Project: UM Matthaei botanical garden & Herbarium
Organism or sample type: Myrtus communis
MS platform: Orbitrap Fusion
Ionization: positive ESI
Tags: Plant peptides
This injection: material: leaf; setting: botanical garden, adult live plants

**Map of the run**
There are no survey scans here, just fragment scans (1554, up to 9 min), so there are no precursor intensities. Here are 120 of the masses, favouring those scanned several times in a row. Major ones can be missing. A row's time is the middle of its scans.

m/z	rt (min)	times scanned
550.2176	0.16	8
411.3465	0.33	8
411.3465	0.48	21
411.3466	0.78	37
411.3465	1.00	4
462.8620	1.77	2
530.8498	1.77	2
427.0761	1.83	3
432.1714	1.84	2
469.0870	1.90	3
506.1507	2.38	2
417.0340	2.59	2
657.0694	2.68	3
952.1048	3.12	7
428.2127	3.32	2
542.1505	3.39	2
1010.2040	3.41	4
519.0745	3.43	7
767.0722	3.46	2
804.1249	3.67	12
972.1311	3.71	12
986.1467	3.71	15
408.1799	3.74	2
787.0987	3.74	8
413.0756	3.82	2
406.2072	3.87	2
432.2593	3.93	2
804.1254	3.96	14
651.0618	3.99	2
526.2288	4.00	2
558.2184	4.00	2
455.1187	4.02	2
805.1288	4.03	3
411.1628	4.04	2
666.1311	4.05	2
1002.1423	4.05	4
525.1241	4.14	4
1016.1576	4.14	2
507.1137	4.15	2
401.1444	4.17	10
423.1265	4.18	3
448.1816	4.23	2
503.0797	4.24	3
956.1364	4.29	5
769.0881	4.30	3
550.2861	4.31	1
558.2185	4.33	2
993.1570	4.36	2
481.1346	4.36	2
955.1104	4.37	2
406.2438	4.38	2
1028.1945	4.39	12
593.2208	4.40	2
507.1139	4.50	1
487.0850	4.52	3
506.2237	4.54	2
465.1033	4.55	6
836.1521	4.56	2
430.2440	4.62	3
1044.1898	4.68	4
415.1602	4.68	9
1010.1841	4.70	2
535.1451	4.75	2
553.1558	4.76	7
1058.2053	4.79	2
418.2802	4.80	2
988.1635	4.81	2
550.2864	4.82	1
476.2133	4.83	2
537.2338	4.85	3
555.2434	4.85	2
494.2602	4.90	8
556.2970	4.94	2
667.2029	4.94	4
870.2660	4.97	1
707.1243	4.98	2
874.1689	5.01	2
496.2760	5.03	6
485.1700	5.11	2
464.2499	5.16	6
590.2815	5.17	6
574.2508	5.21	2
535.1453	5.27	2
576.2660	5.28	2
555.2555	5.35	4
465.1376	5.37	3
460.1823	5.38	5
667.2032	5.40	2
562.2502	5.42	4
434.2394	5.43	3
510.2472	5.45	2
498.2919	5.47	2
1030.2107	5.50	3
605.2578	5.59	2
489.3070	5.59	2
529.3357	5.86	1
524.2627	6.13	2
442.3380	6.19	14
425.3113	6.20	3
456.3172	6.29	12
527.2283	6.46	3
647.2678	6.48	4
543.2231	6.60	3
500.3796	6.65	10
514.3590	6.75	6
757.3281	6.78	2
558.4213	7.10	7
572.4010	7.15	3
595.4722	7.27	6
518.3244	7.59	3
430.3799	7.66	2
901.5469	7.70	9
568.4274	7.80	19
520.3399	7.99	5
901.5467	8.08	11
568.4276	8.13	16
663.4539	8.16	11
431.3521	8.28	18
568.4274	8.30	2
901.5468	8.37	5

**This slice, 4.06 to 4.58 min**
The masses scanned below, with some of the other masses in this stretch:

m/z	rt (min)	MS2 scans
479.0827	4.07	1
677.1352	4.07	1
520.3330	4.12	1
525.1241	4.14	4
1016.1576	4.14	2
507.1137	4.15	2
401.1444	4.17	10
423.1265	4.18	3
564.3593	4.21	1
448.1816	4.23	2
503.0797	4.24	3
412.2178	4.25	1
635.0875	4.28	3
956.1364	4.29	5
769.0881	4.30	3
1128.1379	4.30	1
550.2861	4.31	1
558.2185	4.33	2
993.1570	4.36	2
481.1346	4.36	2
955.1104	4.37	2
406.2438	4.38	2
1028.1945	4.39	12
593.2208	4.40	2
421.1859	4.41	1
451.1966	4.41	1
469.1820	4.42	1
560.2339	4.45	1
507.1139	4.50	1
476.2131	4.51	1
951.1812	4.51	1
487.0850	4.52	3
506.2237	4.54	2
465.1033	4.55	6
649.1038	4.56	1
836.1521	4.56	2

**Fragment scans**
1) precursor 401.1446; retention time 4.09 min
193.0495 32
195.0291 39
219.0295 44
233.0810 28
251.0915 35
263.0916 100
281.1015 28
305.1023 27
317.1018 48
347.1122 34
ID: C18H25O10+; most likely C18H24O10 as [M+H]+. No structure assigned. Confidence 0.97. Likely class: Organooxygen compounds.
Peak assignments: 193.0495 C10H9O4+; 195.0291 C9H7O5+; 219.0295 C11H7O5+; 233.0810 C13H13O4+; 251.0915 C13H15O5+; 263.0916 C14H15O5+; 281.1015 C14H17O6+; 305.1023 C16H17O6+; 317.1018 C17H17O6+; 347.1122 C18H19O7+ (3 H2O lost)

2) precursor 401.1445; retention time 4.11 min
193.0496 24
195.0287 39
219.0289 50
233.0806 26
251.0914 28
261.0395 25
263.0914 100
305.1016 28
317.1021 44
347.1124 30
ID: C18H25O10+; most likely C18H24O10 as [M+H]+. No structure assigned. Confidence 0.97. Likely class: Organooxygen compounds.
Peak assignments: 193.0496 C10H9O4+; 195.0287 C9H7O5+; 219.0289 C11H7O5+; 233.0806 C13H13O4+; 251.0914 C13H15O5+; 263.0914 C14H15O5+; 305.1016 C16H17O6+; 317.1021 C17H17O6+; 347.1124 C18H19O7+ (3 H2O lost)

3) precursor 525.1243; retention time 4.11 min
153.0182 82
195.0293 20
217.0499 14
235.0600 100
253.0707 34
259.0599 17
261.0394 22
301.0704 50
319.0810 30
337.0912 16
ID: C23H25O14+; most likely C23H24O14 as [M+H]+. No structure assigned. Confidence 0.97. Likely class: Organooxygen compounds.
Peak assignments: 153.0182 C7H5O4+; 195.0293 C9H7O5+; 217.0499 C12H9O4+; 235.0600 C12H11O5+; 253.0707 C12H13O6+; 259.0599 C14H11O5+; 261.0394 C13H9O6+; 301.0704 C16H13O6+; 319.0810 C16H15O7+; 337.0912 C16H17O8+

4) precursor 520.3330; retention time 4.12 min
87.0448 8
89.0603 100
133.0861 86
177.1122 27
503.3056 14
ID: undecaethylene glycol, C22H46O12, [M+NH4]+, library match (level 2). SMILES C(COCCOCCOCCOCCO)OCCOCCOCCOCCOCCOCCO. Compound class: Organooxygen compounds.
Peak assignments: 87.0448 C4H7O2+; 89.0603 C4H9O2+; 133.0861 C6H13O3+; 177.1122 C8H17O4+; 503.3056 C22H47O12+ (NH3 lost)

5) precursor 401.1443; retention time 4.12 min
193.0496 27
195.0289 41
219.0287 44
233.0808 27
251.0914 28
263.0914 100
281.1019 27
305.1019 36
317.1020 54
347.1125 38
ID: C18H25O10+; most likely C18H24O10 as [M+H]+. No structure assigned. Confidence 0.97. Likely class: Organooxygen compounds.
Peak assignments: 193.0496 C10H9O4+; 195.0289 C9H7O5+; 219.0287 C11H7O5+; 233.0808 C13H13O4+; 251.0914 C13H15O5+; 263.0914 C14H15O5+; 281.1019 C14H17O6+; 305.1019 C16H17O6+; 317.1020 C17H17O6+; 347.1125 C18H19O7+ (3 H2O lost)

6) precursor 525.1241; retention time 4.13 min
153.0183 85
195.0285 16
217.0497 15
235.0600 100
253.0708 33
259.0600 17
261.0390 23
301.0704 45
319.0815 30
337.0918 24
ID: C23H25O14+; most likely C23H24O14 as [M+H]+. No structure assigned. Confidence 0.97. Likely class: Organooxygen compounds.
Peak assignments: 153.0183 C7H5O4+; 195.0285 C9H7O5+; 217.0497 C12H9O4+; 235.0600 C12H11O5+; 253.0708 C12H13O6+; 259.0600 C14H11O5+; 261.0390 C13H9O6+; 301.0704 C16H13O6+; 319.0815 C16H15O7+; 337.0918 C16H17O8+

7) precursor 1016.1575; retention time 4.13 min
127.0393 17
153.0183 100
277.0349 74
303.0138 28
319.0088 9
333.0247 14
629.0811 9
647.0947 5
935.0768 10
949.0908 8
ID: C43H38NO28+; most likely C43H34O28 as [M+NH4]+. No structure assigned. Confidence 0.77. Likely class: Tannins.
Peak assignments: 127.0393 C6H7O3+; 153.0183 C7H5O4+; 277.0349 C13H9O7+; 333.0247 C15H9O9+; 647.0947 C21H27O23+; 935.0768 C41H27O26+

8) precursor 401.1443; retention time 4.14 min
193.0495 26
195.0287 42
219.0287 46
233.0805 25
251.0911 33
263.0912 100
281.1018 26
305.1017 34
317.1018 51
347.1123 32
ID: C18H25O10+; most likely C18H24O10 as [M+H]+. No structure assigned. Confidence 0.97. Likely class: Organooxygen compounds.
Peak assignments: 193.0495 C10H9O4+; 195.0287 C9H7O5+; 219.0287 C11H7O5+; 233.0805 C13H13O4+; 251.0911 C13H15O5+; 263.0912 C14H15O5+; 281.1018 C14H17O6+; 305.1017 C16H17O6+; 317.1018 C17H17O6+; 347.1123 C18H19O7+ (3 H2O lost)

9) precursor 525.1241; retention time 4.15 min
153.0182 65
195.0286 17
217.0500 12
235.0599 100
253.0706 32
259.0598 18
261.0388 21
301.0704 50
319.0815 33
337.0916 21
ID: C23H25O14+; most likely C23H24O14 as [M+H]+. No structure assigned. Confidence 0.97. Likely class: Organooxygen compounds.
Peak assignments: 153.0182 C7H5O4+; 195.0286 C9H7O5+; 217.0500 C12H9O4+; 235.0599 C12H11O5+; 253.0706 C12H13O6+; 259.0598 C14H11O5+; 301.0704 C16H13O6+; 319.0815 C16H15O7+; 337.0916 C16H17O8+

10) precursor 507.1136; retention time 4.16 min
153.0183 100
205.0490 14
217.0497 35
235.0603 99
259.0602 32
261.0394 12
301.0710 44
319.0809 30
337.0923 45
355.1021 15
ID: Elutes with scan 3, and the two masses fit one molecule, C23H24O14, as [M+H]+ there and [M+H-H2O]+ here. Without that clue: [M+H]+ of C23H22O13; a weak lead is Cc1cc(=O)c2c(O)cc(O)c(C3OC(CO)C(O)C(O)C3OC(=O)c3cc(O)c(O)c(O)c3)c2o1 or something close to it. Confidence 0.52. Likely class: Organooxygen compounds.
Peak assignments: 153.0183 C7H5O4+; 205.0490 C11H9O4+; 217.0497 C12H9O4+; 235.0603 C12H11O5+; 259.0602 C14H11O5+; 261.0394 C13H9O6+; 301.0710 C16H13O6+; 319.0809 C16H15O7+; 337.0923 C16H17O8+; 355.1021 C16H19O9+
Candidates for C23H22O13 [M+H]+, with the chance of each: Cc1cc(=O)c2c(O)cc(O)c(C3OC(CO)C(O)C(O)C3OC(=O)c3cc(O)c(O)c(O)c3)c2o1, p=16%; Cc1cc(=O)c2c(O)cc(O)c(C3OC(COC(=O)c4cc(O)c(O)c(O)c4)C(O)C(O)C3O)c2o1, p=7%; Cc1cc(=O)c2c(O)c(C3OC(CO)C(O)C(O)C3OC(=O)c3cc(O)c(O)c(O)c3)c(O)cc2o1, p=5%; not listed, p=72%

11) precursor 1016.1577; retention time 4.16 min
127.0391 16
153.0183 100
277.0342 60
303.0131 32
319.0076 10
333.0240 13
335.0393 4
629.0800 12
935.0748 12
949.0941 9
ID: C43H38NO28+; most likely C43H34O28 as [M+NH4]+. No structure assigned. Confidence 0.78. Likely class: Tannins.
Peak assignments: 127.0391 C6H7O3+; 153.0183 C7H5O4+; 277.0342 C13H9O7+; 333.0240 C15H9O9+; 335.0393 C15H11O9+; 629.0800 C28H21O17+; 949.0941 C42H29O26+

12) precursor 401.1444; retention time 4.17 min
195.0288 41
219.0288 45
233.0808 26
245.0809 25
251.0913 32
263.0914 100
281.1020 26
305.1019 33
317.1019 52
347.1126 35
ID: C18H25O10+; most likely C18H24O10 as [M+H]+. No structure assigned. Confidence 0.97. Likely class: Organooxygen compounds.
Peak assignments: 195.0288 C9H7O5+; 219.0288 C11H7O5+; 233.0808 C13H13O4+; 251.0913 C13H15O5+; 263.0914 C14H15O5+; 281.1020 C14H17O6+; 305.1019 C16H17O6+; 317.1019 C17H17O6+; 347.1126 C18H19O7+ (3 H2O lost)

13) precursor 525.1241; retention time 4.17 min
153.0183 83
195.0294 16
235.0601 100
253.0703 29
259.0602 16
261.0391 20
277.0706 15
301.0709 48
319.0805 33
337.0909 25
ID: C23H25O14+; most likely C23H24O14 as [M+H]+. No structure assigned. Confidence 0.97. Likely class: Organooxygen compounds.
Peak assignments: 153.0183 C7H5O4+; 195.0294 C9H7O5+; 235.0601 C12H11O5+; 253.0703 C12H13O6+; 259.0602 C14H11O5+; 261.0391 C13H9O6+; 277.0706 C14H13O6+; 301.0709 C16H13O6+

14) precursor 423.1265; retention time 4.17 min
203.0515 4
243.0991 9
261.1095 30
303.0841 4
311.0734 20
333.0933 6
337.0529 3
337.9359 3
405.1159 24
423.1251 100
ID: Elutes with scan 1, and the two masses fit one molecule, C18H24O10, as [M+H]+ there and [M+Na]+ here. So this ion is probably C18H24NaO10+.
Peak assignments: 243.0991 C13H16NaO3+; 261.1095 C13H18NaO4+; 303.0841 C14H16NaO6+; 311.0734 C12H16NaO8+; 337.0529 C13H14NaO9+ (C5H10O lost); 405.1159 C18H22NaO9+ (H2O lost); 423.1251 precursor

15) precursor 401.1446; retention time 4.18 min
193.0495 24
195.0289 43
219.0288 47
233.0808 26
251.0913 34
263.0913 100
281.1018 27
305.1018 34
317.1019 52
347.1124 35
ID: C18H25O10+; most likely C18H24O10 as [M+H]+. No structure assigned. Confidence 0.97. Likely class: Organooxygen compounds.
Peak assignments: 193.0495 C10H9O4+; 195.0289 C9H7O5+; 219.0288 C11H7O5+; 233.0808 C13H13O4+; 251.0913 C13H15O5+; 263.0913 C14H15O5+; 281.1018 C14H17O6+; 305.1018 C16H17O6+; 317.1019 C17H17O6+; 347.1124 C18H19O7+ (3 H2O lost)

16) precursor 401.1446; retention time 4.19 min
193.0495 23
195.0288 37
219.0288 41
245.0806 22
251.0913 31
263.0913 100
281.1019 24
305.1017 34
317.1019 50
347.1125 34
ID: C18H25O10+; most likely C18H24O10 as [M+H]+. No structure assigned. Confidence 0.97. Likely class: Organooxygen compounds.
Peak assignments: 193.0495 C10H9O4+; 195.0288 C9H7O5+; 219.0288 C11H7O5+; 251.0913 C13H15O5+; 263.0913 C14H15O5+; 281.1019 C14H17O6+; 305.1017 C16H17O6+; 317.1019 C17H17O6+; 347.1125 C18H19O7+ (3 H2O lost)

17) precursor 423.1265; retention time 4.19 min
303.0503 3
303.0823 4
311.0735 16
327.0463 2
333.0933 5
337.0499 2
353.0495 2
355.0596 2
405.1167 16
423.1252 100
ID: Elutes with scan 1, and together they fit one molecule, C18H24O10, as [M+H]+ there and [M+Na]+ here. The ion is then C18H24NaO10+.
Peak assignments: 303.0503 C15H11O7+; 311.0735 C12H16NaO8+; 353.0495 C13H14NaO10+ (C5H10 lost); 405.1167 C18H22NaO9+ (H2O lost); 423.1252 precursor

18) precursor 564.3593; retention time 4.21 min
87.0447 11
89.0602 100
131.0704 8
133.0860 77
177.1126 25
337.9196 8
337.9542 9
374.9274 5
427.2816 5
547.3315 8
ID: Formula C24H50O13, ion [M+NH4]+. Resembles dodecaethylene glycol (C(COCCOCCOCCOCCOCCOCCO)OCCOCCOCCOCCOCCO) but not peak for peak; possibly an isomer. Belongs to Organic oxygen compounds / Organooxygen compounds.
Peak assignments: 87.0447 C4H7O2+; 89.0602 C4H9O2+; 131.0704 C6H11O3+; 133.0860 C6H13O3+; 177.1126 C8H17O4+; 547.3315 C24H51O13+ (NH3 lost)

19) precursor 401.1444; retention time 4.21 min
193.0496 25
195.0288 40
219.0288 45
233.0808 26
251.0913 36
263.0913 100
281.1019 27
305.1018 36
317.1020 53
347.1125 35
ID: C18H25O10+; most likely C18H24O10 as [M+H]+. No structure assigned. Confidence 0.97. Likely class: Organooxygen compounds.
Peak assignments: 193.0496 C10H9O4+; 195.0288 C9H7O5+; 219.0288 C11H7O5+; 233.0808 C13H13O4+; 251.0913 C13H15O5+; 263.0913 C14H15O5+; 281.1019 C14H17O6+; 305.1018 C16H17O6+; 317.1020 C17H17O6+; 347.1125 C18H19O7+ (3 H2O lost)

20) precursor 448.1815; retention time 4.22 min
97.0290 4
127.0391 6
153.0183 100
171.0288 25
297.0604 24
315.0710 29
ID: C19H30NO11+; most likely C19H26O11 as [M+NH4]+. No structure assigned. Confidence 1.00.
Peak assignments: 97.0290 C5H5O2+; 127.0391 C6H7O3+; 153.0183 C7H5O4+; 171.0288 C7H7O5+; 315.0710 C13H15O9+
Candidates for C19H26O11 [M+NH4]+, with the chance of each: O=C(OCC1OC(OC2CCCCC2O)C(O)C(O)C1O)c1cc(O)c(O)c(O)c1 (in silico), p=17%; not listed, p=83%

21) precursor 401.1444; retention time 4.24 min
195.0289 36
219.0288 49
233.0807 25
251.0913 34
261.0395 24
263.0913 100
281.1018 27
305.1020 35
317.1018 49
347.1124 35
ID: C18H25O10+; most likely C18H24O10 as [M+H]+. No structure assigned. Confidence 0.97. Likely class: Organooxygen compounds.
Peak assignments: 195.0289 C9H7O5+; 219.0288 C11H7O5+; 233.0807 C13H13O4+; 251.0913 C13H15O5+; 263.0913 C14H15O5+; 281.1018 C14H17O6+; 305.1020 C16H17O6+; 317.1018 C17H17O6+; 347.1124 C18H19O7+ (3 H2O lost)

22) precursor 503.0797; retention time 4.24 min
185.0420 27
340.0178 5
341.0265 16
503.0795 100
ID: [M+Na]+ of C21H20O13; a weak lead is Myricetin-3-O-galactoside, O=c1c(OC2OC(CO)C(O)C(O)C2O)c(-c2cc(O)c(O)c(O)c2)oc2cc(O)cc(O)c12 or something close to it. Confidence 0.65. Likely class: Flavonoids.
Peak assignments: 185.0420 C6H10NaO5+; 341.0265 C15H10NaO8+; 503.0795 precursor

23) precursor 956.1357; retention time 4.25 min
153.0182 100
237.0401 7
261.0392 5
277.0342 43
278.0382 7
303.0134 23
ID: [M+NH4]+ of C41H30O26; a weak lead is Tellimagrandin II, O=C(OC1OC2COC(=O)c3cc(O)c(O)c(O)c3-c3c(cc(O)c(O)c3O)C(=O)OC2C(OC(=O)c2cc(O)c(O)c(O)c2)C1OC(=O)c1cc(O)c(O)c(O)c1)c1cc(O)c(O)c(O)c1 or something close to it. Confidence 0.52. Likely class: Tannins.
Peak assignments: 153.0182 C7H5O4+; 237.0401 C11H9O6+; 261.0392 C13H9O6+; 277.0342 C13H9O7+
Candidates for C41H30O26 [M+NH4]+, with the chance of each: Tellimagrandin II, O=C(OC1OC2COC(=O)c3cc(O)c(O)c(O)c3-c3c(cc(O)c(O)c3O)C(=O)OC2C(OC(=O)c2cc(O)c(O)c(O)c2)C1OC(=O)c1cc(O)c(O)c(O)c1)c1cc(O)c(O)c(O)c1, p=33%; Nupharin A, O=C(OCC1OC(OC(=O)c2cc(O)c(O)c(O)c2)C(OC(=O)c2cc(O)c(O)c(O)c2)C2OC(=O)c3cc(O)c(O)c(O)c3-c3c(cc(O)c(O)c3O)C(=O)OC12)c1cc(O)c(O)c(O)c1, p=17%; Punicafolin, O=C(OC1OC2COC(=O)c3cc(O)c(O)c(O)c3-c3c(cc(O)c(O)c3O)C(=O)OC(C2OC(=O)c2cc(O)c(O)c(O)c2)C1OC(=O)c1cc(O)c(O)c(O)c1)c1cc(O)c(O)c(O)c1, p=5%; O=C1C(O)=CC2C(=O)OC3C(OC(=O)c4cc(O)c(O)c(O)c4)OC(COC(=O)c4cc(O)c(O)c(O)c4)C(OC(=O)c4cc(O)c(O)c(O)c4C2=C1O)C3OC(=O)c1cc(O)c(O)c(O)c1, p=4%; not listed, p=41%

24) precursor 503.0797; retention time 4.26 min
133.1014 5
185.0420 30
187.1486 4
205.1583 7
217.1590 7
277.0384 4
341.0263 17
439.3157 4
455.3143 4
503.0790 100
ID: [M+Na]+ of C21H20O13; a weak lead is Myricetin-3-O-galactoside, O=c1c(OC2OC(CO)C(O)C(O)C2O)c(-c2cc(O)c(O)c(O)c2)oc2cc(O)cc(O)c12 or something close to it. Confidence 0.57. Likely class: Flavonoids.
Peak assignments: 133.1014 C10H13+; 185.0420 C6H10NaO5+; 341.0263 C15H10NaO8+; 503.0790 precursor
Candidates for C21H20O13 [M+Na]+, with the chance of each: Myricetin-3-O-galactoside, O=c1c(OC2OC(CO)C(O)C(O)C2O)c(-c2cc(O)c(O)c(O)c2)oc2cc(O)cc(O)c12, p=39%; Tagetiin, O=c1c(OC2OC(CO)C(O)C(O)C2O)c(-c2ccc(O)c(O)c2)oc2cc(O)c(O)c(O)c12, p=3%; Gossypetin 3-glucoside, O=c1c(OC2OC(CO)C(O)C(O)C2O)c(-c2ccc(O)c(O)c2)oc2c(O)c(O)cc(O)c12, p=3%; not listed, p=55%

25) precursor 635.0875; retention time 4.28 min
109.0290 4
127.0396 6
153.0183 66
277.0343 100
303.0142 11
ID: C27H23O18+; most likely C27H22O18 as [M+H]+. No structure assigned. Confidence 0.99. Likely class: Tannins.
Peak assignments: 109.0290 C6H5O2+; 127.0396 C6H7O3+; 153.0183 C7H5O4+; 277.0343 C13H9O7+

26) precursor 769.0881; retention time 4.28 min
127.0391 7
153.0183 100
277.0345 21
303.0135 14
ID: Ion formula C34H25O21+; adduct and structure open. Confidence 0.98. Likely class: Tannins.
Peak assignments: 127.0391 C6H7O3+; 153.0183 C7H5O4+; 277.0345 C13H9O7+

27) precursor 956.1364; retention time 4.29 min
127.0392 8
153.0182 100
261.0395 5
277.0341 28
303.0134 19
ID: [M+NH4]+ of C41H30O26; a weak lead is Tellimagrandin II, O=C(OC1OC2COC(=O)c3cc(O)c(O)c(O)c3-c3c(cc(O)c(O)c3O)C(=O)OC2C(OC(=O)c2cc(O)c(O)c(O)c2)C1OC(=O)c1cc(O)c(O)c(O)c1)c1cc(O)c(O)c(O)c1 or something close to it. Confidence 0.52. Likely class: Tannins.
Peak assignments: 127.0392 C6H7O3+; 153.0182 C7H5O4+; 261.0395 C13H9O6+; 277.0341 C13H9O7+
Candidates for C41H30O26 [M+NH4]+, with the chance of each: Tellimagrandin II, O=C(OC1OC2COC(=O)c3cc(O)c(O)c(O)c3-c3c(cc(O)c(O)c3O)C(=O)OC2C(OC(=O)c2cc(O)c(O)c(O)c2)C1OC(=O)c1cc(O)c(O)c(O)c1)c1cc(O)c(O)c(O)c1, p=33%; Nupharin A, O=C(OCC1OC(OC(=O)c2cc(O)c(O)c(O)c2)C(OC(=O)c2cc(O)c(O)c(O)c2)C2OC(=O)c3cc(O)c(O)c(O)c3-c3c(cc(O)c(O)c3O)C(=O)OC12)c1cc(O)c(O)c(O)c1, p=17%; Punicafolin, O=C(OC1OC2COC(=O)c3cc(O)c(O)c(O)c3-c3c(cc(O)c(O)c3O)C(=O)OC(C2OC(=O)c2cc(O)c(O)c(O)c2)C1OC(=O)c1cc(O)c(O)c(O)c1)c1cc(O)c(O)c(O)c1, p=5%; O=C1C(O)=CC2C(=O)OC3C(OC(=O)c4cc(O)c(O)c(O)c4)OC(COC(=O)c4cc(O)c(O)c(O)c4)C(OC(=O)c4cc(O)c(O)c(O)c4C2=C1O)C3OC(=O)c1cc(O)c(O)c(O)c1, p=4%; not listed, p=41%

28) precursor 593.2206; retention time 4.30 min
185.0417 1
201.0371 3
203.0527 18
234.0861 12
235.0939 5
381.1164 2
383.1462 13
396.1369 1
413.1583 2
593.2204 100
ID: [M+Na]+ of C27H38O13; a weak lead is Rourinoside, COc1cc(C(OC2OC(CO)C(O)C(O)C2O)C(CO)Oc2c(OC)cc(CCCO)cc2OC)ccc1O or something close to it. Confidence 0.52. Likely class: Lignan glycosides.
Peak assignments: 185.0417 C6H10NaO5+; 201.0371 C6H10NaO6+; 203.0527 C6H12NaO6+; 234.0861 C11H15NaO4+•; 235.0939 C11H16NaO4+; 381.1164 C16H22NaO9+; 383.1462 C20H24NaO6+; 413.1583 C21H26NaO7+; 593.2204 precursor
Candidates for C27H38O13 [M+Na]+, with the chance of each: Rourinoside, COc1cc(C(OC2OC(CO)C(O)C(O)C2O)C(CO)Oc2c(OC)cc(CCCO)cc2OC)ccc1O, p=42%; not listed, p=58%

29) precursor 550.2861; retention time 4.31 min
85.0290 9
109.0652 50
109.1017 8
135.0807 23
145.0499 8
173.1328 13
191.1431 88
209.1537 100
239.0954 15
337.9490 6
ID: C25H44NO12+; most likely C25H40O12 as [M+NH4]+. No structure assigned. Confidence 0.99.
Peak assignments: 85.0290 C4H5O2+; 109.0652 C7H9O+; 109.1017 C8H13+; 135.0807 C9H11O+; 145.0499 C6H9O4+; 173.1328 C13H17+; 191.1431 C13H19O+; 209.1537 C13H21O2+; 239.0954 C15H13NO2+•
Candidates for C25H40O12 [M+NH4]+, with the chance of each: CC(=O)C=CC1=C(C)CC(OC2OC(COC3OC(CO)C(O)C(O)C3O)C(O)C(O)C2O)CC1(C)C, p=16%; CC1=CC(=O)CC(C)(C)C1C=CC(C)OC1OC(COC2OC(CO)C(O)C(O)C2O)C(O)C(O)C1O, p=3%; not listed, p=81%

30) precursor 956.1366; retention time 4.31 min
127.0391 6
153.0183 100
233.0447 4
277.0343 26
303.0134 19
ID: [M+NH4]+ of C41H30O26; a weak lead is Tellimagrandin II, O=C(OC1OC2COC(=O)c3cc(O)c(O)c(O)c3-c3c(cc(O)c(O)c3O)C(=O)OC2C(OC(=O)c2cc(O)c(O)c(O)c2)C1OC(=O)c1cc(O)c(O)c(O)c1)c1cc(O)c(O)c(O)c1 or something close to it. Confidence 0.52. Likely class: Tannins.
Peak assignments: 127.0391 C6H7O3+; 153.0183 C7H5O4+; 233.0447 C12H9O5+; 277.0343 C13H9O7+
Candidates for C41H30O26 [M+NH4]+, with the chance of each: Tellimagrandin II, O=C(OC1OC2COC(=O)c3cc(O)c(O)c(O)c3-c3c(cc(O)c(O)c3O)C(=O)OC2C(OC(=O)c2cc(O)c(O)c(O)c2)C1OC(=O)c1cc(O)c(O)c(O)c1)c1cc(O)c(O)c(O)c1, p=33%; Nupharin A, O=C(OCC1OC(OC(=O)c2cc(O)c(O)c(O)c2)C(OC(=O)c2cc(O)c(O)c(O)c2)C2OC(=O)c3cc(O)c(O)c(O)c3-c3c(cc(O)c(O)c3O)C(=O)OC12)c1cc(O)c(O)c(O)c1, p=17%; Punicafolin, O=C(OC1OC2COC(=O)c3cc(O)c(O)c(O)c3-c3c(cc(O)c(O)c3O)C(=O)OC(C2OC(=O)c2cc(O)c(O)c(O)c2)C1OC(=O)c1cc(O)c(O)c(O)c1)c1cc(O)c(O)c(O)c1, p=5%; O=C1C(O)=CC2C(=O)OC3C(OC(=O)c4cc(O)c(O)c(O)c4)OC(COC(=O)c4cc(O)c(O)c(O)c4)C(OC(=O)c4cc(O)c(O)c(O)c4C2=C1O)C3OC(=O)c1cc(O)c(O)c(O)c1, p=4%; not listed, p=41%

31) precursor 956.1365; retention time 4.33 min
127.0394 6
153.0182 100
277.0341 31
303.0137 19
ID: [M+NH4]+ of C41H30O26; a weak lead is Tellimagrandin II, O=C(OC1OC2COC(=O)c3cc(O)c(O)c(O)c3-c3c(cc(O)c(O)c3O)C(=O)OC2C(OC(=O)c2cc(O)c(O)c(O)c2)C1OC(=O)c1cc(O)c(O)c(O)c1)c1cc(O)c(O)c(O)c1 or something close to it. Confidence 0.52. Likely class: Tannins.
Peak assignments: 127.0394 C6H7O3+; 153.0182 C7H5O4+; 277.0341 C13H9O7+
Candidates for C41H30O26 [M+NH4]+, with the chance of each: Tellimagrandin II, O=C(OC1OC2COC(=O)c3cc(O)c(O)c(O)c3-c3c(cc(O)c(O)c3O)C(=O)OC2C(OC(=O)c2cc(O)c(O)c(O)c2)C1OC(=O)c1cc(O)c(O)c(O)c1)c1cc(O)c(O)c(O)c1, p=33%; Nupharin A, O=C(OCC1OC(OC(=O)c2cc(O)c(O)c(O)c2)C(OC(=O)c2cc(O)c(O)c(O)c2)C2OC(=O)c3cc(O)c(O)c(O)c3-c3c(cc(O)c(O)c3O)C(=O)OC12)c1cc(O)c(O)c(O)c1, p=17%; Punicafolin, O=C(OC1OC2COC(=O)c3cc(O)c(O)c(O)c3-c3c(cc(O)c(O)c3O)C(=O)OC(C2OC(=O)c2cc(O)c(O)c(O)c2)C1OC(=O)c1cc(O)c(O)c(O)c1)c1cc(O)c(O)c(O)c1, p=5%; O=C1C(O)=CC2C(=O)OC3C(OC(=O)c4cc(O)c(O)c(O)c4)OC(COC(=O)c4cc(O)c(O)c(O)c4)C(OC(=O)c4cc(O)c(O)c(O)c4C2=C1O)C3OC(=O)c1cc(O)c(O)c(O)c1, p=4%; not listed, p=41%

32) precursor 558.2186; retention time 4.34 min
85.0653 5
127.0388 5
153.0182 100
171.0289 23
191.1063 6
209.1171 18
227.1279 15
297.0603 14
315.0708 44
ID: C25H36NO13+; most likely C25H32O13 as [M+NH4]+. No structure assigned. Confidence 0.99. Likely class: Fatty Acyls.
Peak assignments: 85.0653 C5H9O+; 127.0388 C6H7O3+; 153.0182 C7H5O4+; 171.0289 C7H7O5+; 191.1063 C12H15O2+; 209.1171 C12H17O3+; 227.1279 C12H19O4+; 297.0603 C13H13O8+; 315.0708 C13H15O9+
Candidates for C25H32O13 [M+NH4]+, with the chance of each: O=C(O)CC1CCC(=O)C1CC=CCCOC1OC(COC(=O)c2cc(O)c(O)c(O)c2)C(O)C(O)C1O, p=16%; CC(C=CCC1C(=O)CCC1CC(=O)O)OC1OC(COC(=O)c2cc(O)c(O)c(O)c2)C(O)C(O)C1O, p=4%; not listed, p=80%

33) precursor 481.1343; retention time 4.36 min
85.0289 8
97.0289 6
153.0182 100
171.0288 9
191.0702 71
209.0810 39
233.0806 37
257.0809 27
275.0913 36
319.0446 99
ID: Ion formula probably C22H25O12+. Confidence 0.78.
Peak assignments: 85.0289 C4H5O2+; 97.0289 C5H5O2+; 153.0182 C7H5O4+; 171.0288 C7H7O5+; 191.0702 C11H11O3+; 209.0810 C11H13O4+; 233.0806 C13H13O4+; 257.0809 C15H13O4+; 275.0913 C15H15O5+; 319.0446 C15H11O8+

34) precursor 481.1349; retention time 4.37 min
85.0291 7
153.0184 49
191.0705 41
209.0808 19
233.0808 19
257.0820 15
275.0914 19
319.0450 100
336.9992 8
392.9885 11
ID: Ion formula probably C22H25O12+. Confidence 0.78.
Peak assignments: 85.0291 C4H5O2+; 153.0184 C7H5O4+; 191.0705 C11H11O3+; 209.0808 C11H13O4+; 233.0808 C13H13O4+; 257.0820 C15H13O4+; 275.0914 C15H15O5+; 319.0450 C15H11O8+

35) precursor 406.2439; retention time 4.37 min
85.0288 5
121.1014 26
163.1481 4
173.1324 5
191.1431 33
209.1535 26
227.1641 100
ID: C19H36NO8+; most likely C19H32O8 as [M+NH4]+. No structure assigned. Confidence 0.99.
Peak assignments: 85.0288 C4H5O2+; 121.1014 C9H13+; 163.1481 C12H19+; 173.1324 C13H17+; 191.1431 C13H19O+; 209.1535 C13H21O2+; 227.1641 C13H23O3+

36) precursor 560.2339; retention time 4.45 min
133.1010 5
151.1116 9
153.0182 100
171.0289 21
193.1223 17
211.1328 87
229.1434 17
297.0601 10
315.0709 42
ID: C25H38NO13+; most likely C25H34O13 as [M+NH4]+. No structure assigned. Confidence 1.00. Likely class: Fatty Acyls.
Peak assignments: 133.1010 C10H13+; 151.1116 C10H15O+; 153.0182 C7H5O4+; 171.0289 C7H7O5+; 193.1223 C12H17O2+; 211.1328 C12H19O3+; 229.1434 C12H21O4+; 297.0601 C13H13O8+; 315.0709 C13H15O9+

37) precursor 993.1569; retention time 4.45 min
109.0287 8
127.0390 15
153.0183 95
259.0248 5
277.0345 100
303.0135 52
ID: Ion formula probably C43H38NaO26+. Another ion of the same compound would help confirm this. Confidence 0.60.
Peak assignments: 109.0287 C6H5O2+; 127.0390 C6H7O3+; 153.0183 C7H5O4+; 259.0248 C13H7O6+; 277.0345 C13H9O7+

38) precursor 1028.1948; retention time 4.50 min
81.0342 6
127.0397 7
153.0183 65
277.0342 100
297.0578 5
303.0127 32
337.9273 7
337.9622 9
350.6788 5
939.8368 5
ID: Low-mass fragments fit 127.0397 C6H7O3+, 81.0342 C5H5O+.

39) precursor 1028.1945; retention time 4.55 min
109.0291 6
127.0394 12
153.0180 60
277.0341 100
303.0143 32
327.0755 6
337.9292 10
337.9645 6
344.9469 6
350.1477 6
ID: Low-mass fragments fit 127.0394 C6H7O3+, 109.0291 C6H5O2+.

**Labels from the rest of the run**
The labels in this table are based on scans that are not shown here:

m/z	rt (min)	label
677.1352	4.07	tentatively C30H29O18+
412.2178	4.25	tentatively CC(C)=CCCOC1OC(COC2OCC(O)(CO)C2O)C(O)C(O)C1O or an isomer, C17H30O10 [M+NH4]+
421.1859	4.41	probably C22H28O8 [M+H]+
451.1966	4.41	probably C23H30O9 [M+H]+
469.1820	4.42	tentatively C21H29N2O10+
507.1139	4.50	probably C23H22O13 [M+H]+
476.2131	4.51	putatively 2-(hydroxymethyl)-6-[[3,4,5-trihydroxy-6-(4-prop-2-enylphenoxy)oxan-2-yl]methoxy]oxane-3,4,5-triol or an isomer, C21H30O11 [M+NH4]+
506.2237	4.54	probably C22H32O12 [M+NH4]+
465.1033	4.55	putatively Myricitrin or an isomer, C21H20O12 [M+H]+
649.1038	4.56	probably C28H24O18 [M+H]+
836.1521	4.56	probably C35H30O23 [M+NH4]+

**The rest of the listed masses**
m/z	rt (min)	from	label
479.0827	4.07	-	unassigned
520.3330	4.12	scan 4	putatively undecaethylene glycol, C22H46O12 [M+NH4]+, usually a lab contaminant
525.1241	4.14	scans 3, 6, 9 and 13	probably C23H24O14 [M+H]+
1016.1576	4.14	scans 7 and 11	probably C43H34O28 [M+NH4]+
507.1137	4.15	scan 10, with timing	tentatively Cc1cc(=O)c2c(O)cc(O)c(C3OC(CO)C(O)C(O)C3OC(=O)c3cc(O)c(O)c(O)c3)c2o1 or an isomer, C23H22O13 [M+H]+, though it may just be [M+H-H2O]+ of the molecule that gives 525.1241 (C23H24O14)
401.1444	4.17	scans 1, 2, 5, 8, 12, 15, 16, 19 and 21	probably C18H24O10 [M+H]+
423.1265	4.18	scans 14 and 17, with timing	probably [M+Na]+ of the molecule that gives 401.1444 (C18H24O10)
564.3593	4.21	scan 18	tentatively dodecaethylene glycol or an isomer, C24H50O13 [M+NH4]+, usually a lab contaminant
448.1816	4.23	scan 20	probably C19H26O11 [M+NH4]+
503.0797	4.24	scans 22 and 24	tentatively Myricetin-3-O-galactoside or an isomer, C21H20O13 [M+Na]+
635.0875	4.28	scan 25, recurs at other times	probably C27H22O18 [M+H]+ (perhaps background, or a peak's tail)
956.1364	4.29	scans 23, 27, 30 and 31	tentatively Tellimagrandin II or an isomer, C41H30O26 [M+NH4]+
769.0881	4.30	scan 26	C34H25O21+
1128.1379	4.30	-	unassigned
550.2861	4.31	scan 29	probably C25H40O12 [M+NH4]+
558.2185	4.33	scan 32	probably C25H32O13 [M+NH4]+
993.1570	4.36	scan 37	tentatively C43H38NaO26+
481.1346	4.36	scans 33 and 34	tentatively C22H25O12+
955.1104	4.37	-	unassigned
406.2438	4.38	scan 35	probably C19H32O8 [M+NH4]+
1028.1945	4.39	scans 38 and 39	unassigned
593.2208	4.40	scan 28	tentatively Rourinoside or an isomer, C27H38O13 [M+Na]+
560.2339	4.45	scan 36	probably C25H34O13 [M+NH4]+
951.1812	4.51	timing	probably [2M+Na]+ of the molecule that gives 465.1033 (putatively Myricitrin or an isomer)
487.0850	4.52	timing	probably [M+Na]+ of the molecule that gives 465.1033 (putatively Myricitrin or an isomer)

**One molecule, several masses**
- At 4.17 min, 2 masses probably come from one molecule, C18H24O10: 401.1444 [M+H]+ and 423.1265 [M+Na]+.
- At 4.55 min, 3 masses probably come from one molecule, putatively Myricitrin or an isomer (C21H20O12): 465.1033 [M+H]+, 487.0850 [M+Na]+ and 951.1812 [2M+Na]+.